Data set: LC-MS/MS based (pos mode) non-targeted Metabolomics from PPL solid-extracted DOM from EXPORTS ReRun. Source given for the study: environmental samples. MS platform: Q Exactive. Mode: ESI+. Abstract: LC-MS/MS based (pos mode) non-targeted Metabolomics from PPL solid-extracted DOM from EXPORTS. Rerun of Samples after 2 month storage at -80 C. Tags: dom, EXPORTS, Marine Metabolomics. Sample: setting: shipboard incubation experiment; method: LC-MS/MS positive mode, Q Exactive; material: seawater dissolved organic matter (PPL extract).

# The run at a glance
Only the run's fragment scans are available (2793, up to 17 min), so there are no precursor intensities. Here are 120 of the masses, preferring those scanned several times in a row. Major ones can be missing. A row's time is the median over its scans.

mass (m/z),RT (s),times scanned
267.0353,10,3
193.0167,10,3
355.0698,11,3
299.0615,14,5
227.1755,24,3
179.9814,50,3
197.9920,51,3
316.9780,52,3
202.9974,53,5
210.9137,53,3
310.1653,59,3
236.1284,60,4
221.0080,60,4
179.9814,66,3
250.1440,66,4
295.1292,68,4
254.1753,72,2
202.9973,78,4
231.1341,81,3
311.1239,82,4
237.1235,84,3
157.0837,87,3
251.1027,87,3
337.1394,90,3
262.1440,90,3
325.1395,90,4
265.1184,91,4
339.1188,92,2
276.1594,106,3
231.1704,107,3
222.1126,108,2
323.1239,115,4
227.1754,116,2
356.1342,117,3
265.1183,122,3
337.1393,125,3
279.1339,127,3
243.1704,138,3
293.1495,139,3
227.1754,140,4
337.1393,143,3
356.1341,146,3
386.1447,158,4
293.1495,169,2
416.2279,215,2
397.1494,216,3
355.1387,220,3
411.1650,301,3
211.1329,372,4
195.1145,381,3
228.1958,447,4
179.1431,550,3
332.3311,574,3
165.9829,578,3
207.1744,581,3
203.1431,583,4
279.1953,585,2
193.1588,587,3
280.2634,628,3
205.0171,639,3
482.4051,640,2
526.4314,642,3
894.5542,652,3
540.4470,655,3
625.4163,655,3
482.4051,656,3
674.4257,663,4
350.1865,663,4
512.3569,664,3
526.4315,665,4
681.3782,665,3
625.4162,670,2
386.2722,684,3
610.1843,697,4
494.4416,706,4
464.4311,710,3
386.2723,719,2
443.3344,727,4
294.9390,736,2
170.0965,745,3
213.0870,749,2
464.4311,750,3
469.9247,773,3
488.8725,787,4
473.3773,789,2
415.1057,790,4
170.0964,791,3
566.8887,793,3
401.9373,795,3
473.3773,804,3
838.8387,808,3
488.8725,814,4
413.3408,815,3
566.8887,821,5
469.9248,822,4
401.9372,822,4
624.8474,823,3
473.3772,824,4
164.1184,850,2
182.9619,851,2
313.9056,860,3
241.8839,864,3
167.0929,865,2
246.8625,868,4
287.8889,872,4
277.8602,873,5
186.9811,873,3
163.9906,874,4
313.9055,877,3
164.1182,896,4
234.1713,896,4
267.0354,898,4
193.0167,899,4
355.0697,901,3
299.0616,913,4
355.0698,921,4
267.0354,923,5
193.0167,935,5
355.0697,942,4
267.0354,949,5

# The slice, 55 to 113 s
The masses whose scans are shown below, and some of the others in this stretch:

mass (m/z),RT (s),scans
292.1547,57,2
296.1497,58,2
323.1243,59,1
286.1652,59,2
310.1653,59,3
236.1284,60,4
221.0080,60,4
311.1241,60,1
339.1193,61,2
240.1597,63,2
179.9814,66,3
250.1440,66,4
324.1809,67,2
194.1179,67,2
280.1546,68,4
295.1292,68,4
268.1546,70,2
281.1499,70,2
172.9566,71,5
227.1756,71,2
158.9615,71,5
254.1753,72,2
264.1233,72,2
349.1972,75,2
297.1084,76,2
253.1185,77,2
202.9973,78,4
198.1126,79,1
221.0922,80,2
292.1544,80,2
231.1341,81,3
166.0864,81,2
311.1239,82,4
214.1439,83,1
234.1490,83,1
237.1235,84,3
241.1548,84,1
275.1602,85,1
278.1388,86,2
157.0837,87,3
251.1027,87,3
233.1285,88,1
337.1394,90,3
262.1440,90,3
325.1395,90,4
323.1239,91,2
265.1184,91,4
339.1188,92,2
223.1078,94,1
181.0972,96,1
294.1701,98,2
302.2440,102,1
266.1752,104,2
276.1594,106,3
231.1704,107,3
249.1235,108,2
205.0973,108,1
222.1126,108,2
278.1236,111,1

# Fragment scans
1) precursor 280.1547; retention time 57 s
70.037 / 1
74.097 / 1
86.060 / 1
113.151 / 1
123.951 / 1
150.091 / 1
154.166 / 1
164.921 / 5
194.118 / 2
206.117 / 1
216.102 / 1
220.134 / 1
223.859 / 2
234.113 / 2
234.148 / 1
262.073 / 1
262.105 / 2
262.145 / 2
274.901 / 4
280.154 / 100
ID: The ion is C15H22NO4+. A better scan would help confirm this.

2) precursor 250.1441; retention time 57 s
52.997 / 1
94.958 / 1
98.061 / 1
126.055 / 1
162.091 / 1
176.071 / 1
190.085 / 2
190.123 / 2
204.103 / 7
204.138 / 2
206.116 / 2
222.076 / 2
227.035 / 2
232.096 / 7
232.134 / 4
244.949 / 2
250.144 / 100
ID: The ion is C14H20NO3+. A better scan would help confirm this.

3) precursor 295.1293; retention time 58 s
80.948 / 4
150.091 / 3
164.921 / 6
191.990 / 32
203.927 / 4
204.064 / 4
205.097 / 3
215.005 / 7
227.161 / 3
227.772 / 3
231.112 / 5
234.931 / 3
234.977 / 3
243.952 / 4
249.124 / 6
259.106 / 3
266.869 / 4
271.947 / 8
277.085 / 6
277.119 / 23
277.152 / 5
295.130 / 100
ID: Tentative composition C14H19N2O5+. A better scan would help confirm this.

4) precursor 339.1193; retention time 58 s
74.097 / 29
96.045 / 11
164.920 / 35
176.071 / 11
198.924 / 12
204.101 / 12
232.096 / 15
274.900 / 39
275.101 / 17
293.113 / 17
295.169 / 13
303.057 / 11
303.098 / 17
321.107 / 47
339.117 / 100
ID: Tentative composition C15H19N2O7+. A better scan would help confirm this.

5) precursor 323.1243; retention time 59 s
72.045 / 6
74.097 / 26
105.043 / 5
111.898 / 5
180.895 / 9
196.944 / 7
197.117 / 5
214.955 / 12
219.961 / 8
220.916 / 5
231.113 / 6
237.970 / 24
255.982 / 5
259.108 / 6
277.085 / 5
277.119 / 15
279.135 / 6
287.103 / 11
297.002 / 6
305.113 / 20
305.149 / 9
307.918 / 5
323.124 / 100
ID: The ion is C15H19N2O6+. A better scan would help confirm this. Estimated probability 0.93.

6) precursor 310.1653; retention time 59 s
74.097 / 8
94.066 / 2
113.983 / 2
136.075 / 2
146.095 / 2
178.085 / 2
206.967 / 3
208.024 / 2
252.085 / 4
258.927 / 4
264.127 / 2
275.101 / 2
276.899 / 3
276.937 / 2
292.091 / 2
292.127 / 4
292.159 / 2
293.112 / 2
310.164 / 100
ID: Tentative composition C16H24NO5+. A better scan would help confirm this.

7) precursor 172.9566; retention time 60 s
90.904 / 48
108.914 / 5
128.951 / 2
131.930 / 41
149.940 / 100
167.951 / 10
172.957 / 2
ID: Reads as inorganic or metal-containing ion. Estimated probability 0.80.

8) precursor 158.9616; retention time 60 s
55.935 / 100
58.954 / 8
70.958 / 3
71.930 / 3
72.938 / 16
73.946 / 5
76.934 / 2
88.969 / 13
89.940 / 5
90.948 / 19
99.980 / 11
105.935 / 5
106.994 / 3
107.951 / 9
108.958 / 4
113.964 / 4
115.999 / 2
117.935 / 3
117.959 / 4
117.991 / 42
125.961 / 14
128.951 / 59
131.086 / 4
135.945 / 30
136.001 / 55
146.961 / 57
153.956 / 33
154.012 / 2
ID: Reads as salt cluster ion. Estimated probability 0.80.

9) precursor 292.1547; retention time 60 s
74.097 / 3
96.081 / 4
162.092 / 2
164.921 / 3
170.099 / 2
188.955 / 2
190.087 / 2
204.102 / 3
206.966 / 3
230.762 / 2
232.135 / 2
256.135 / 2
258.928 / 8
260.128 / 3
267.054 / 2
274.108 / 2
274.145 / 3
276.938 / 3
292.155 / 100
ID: The ion is C16H22NO4+. A better scan would help confirm this.

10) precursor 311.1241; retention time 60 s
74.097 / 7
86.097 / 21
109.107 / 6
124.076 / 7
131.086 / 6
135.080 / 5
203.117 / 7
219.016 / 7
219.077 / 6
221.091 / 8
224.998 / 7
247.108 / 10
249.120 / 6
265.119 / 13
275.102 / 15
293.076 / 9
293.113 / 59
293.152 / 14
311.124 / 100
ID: Likely formula C14H18N2O6 ([M+H]+, ion C14H19N2O6+). Estimated probability 0.88. Class: Carboxylic acids and derivatives.

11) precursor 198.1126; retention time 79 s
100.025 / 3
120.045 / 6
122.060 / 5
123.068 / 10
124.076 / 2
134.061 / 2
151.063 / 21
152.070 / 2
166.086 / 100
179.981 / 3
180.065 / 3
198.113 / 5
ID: Likely formula C10H15NO3 ([M+H]+, ion C10H16NO3+). Estimated probability 0.97.

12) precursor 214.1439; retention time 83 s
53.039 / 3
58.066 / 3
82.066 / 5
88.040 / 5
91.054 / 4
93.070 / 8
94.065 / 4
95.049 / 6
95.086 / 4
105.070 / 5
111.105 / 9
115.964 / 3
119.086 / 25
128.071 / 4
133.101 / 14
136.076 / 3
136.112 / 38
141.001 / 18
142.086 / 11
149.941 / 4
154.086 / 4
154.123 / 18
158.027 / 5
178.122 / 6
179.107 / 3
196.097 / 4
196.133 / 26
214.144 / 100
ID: The ion is C11H20NO3+. Estimated probability 1.00.

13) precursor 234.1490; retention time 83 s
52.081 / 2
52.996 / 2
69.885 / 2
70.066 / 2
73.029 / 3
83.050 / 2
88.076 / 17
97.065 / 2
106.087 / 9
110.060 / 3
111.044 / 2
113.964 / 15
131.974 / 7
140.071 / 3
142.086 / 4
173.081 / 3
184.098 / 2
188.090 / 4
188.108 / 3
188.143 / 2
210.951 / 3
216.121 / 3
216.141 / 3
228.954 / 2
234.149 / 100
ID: The ion is C14H20NO2+. Estimated probability 0.95.

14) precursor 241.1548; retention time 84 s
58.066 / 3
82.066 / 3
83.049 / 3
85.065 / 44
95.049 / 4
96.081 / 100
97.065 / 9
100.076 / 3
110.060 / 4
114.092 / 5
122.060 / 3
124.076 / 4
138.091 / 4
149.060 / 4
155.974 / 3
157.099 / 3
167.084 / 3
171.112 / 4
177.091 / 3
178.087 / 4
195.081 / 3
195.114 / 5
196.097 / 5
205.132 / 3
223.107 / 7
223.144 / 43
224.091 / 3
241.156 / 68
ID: The ion is C12H21N2O3+. Estimated probability 1.00.

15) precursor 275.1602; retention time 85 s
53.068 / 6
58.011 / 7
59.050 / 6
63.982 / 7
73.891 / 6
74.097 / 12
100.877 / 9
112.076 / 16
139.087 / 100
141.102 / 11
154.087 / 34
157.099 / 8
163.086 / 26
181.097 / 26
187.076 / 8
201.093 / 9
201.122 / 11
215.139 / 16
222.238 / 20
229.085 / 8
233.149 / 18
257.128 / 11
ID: The ion is C12H23N2O5+. Estimated probability 0.95.

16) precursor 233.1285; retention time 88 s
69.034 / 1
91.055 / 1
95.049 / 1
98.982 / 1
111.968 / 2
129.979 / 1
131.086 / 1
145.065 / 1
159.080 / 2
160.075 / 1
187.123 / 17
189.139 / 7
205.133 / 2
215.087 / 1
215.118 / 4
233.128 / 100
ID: The ion is C13H17N2O2+. Estimated probability 1.00.

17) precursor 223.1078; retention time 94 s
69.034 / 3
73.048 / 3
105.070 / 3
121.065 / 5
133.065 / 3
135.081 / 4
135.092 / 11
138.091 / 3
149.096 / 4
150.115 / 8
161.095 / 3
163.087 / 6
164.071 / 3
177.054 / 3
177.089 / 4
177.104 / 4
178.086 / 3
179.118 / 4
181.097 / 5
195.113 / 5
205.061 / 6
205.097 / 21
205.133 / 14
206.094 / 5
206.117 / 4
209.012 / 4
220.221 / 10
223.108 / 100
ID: The ion is C11H15N2O3+. Estimated probability 0.98.

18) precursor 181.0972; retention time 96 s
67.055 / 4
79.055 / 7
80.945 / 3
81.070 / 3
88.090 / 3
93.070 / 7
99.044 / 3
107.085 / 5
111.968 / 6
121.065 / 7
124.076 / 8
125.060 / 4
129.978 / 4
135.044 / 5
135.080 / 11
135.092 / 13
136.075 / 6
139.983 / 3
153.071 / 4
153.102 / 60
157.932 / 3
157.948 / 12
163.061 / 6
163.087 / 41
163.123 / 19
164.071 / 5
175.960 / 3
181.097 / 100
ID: The ion is C9H13N2O2+. Estimated probability 1.00.

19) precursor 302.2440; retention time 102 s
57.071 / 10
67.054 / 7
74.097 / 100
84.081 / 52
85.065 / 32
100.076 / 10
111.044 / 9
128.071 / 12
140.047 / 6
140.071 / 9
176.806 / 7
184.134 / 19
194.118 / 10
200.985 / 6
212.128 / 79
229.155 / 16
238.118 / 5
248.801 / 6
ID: The ion is C15H32N3O3+. Another ion of the same compound would help confirm this. Estimated probability 0.91.

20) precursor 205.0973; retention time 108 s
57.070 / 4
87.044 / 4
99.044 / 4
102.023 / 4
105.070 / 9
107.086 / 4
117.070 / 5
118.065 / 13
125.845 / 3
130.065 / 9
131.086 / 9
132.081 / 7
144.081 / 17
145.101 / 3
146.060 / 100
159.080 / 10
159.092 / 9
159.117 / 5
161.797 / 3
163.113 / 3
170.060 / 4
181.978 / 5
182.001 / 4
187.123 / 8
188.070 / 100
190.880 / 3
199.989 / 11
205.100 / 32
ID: Tentative: Tryptophan (C11H12N2O2, [M+H]+), NC(Cc1c[nH]c2ccccc12)C(=O)O, or a close isomer. Alternative with the same formula: O=C(O)CNCc1c[nH]c2ccccc12. Belongs to Organoheterocyclic compounds / Indoles and derivatives.

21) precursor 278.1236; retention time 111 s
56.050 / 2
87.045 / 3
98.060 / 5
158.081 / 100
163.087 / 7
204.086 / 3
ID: Likely formula C11H19NO7 ([M+H]+, ion C11H20NO7+). Estimated probability 0.97. Class: Carboxylic acids and derivatives.

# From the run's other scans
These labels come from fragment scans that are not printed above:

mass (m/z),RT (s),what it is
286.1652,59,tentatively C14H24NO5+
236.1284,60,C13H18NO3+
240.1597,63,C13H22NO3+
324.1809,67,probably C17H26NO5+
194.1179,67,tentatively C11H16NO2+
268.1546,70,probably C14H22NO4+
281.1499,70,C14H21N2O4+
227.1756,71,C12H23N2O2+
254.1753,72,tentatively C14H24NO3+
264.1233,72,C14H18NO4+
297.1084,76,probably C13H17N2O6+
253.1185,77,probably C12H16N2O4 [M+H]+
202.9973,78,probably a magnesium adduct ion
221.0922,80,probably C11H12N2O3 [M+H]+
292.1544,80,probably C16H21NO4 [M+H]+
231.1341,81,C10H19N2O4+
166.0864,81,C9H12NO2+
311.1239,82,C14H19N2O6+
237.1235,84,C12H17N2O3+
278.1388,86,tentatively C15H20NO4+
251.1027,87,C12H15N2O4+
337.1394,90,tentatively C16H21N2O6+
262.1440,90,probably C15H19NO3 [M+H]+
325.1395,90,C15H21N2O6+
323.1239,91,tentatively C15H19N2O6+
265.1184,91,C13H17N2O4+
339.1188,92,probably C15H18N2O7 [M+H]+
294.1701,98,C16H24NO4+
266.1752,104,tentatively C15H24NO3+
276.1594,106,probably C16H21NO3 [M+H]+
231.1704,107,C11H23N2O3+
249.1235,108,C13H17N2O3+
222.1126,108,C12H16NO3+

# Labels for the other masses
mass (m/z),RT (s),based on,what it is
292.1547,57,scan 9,probably C16H22NO4+
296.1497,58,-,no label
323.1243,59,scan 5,probably C15H19N2O6+
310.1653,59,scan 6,tentatively C16H24NO5+
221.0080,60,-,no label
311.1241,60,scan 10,probably C14H18N2O6 [M+H]+
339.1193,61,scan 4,tentatively C15H19N2O7+
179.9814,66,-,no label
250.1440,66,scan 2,probably C14H20NO3+
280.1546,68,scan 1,probably C15H22NO4+
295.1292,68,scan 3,tentatively C14H19N2O5+
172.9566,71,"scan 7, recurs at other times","probably an inorganic or metal-containing ion (perhaps background, or a peak's tail)"
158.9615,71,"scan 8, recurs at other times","probably a salt cluster ion (perhaps background, or a peak's tail)"
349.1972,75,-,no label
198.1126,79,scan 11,probably C10H15NO3 [M+H]+
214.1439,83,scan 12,C11H20NO3+
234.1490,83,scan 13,C14H20NO2+
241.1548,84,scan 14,C12H21N2O3+
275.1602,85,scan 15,C12H23N2O5+
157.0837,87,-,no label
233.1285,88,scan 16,C13H17N2O2+
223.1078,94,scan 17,C11H15N2O3+
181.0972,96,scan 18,C9H13N2O2+
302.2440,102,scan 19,probably C15H32N3O3+
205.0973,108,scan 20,"tentatively Tryptophan or an isomer, C11H12N2O2 [M+H]+"
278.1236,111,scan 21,probably C11H19NO7 [M+H]+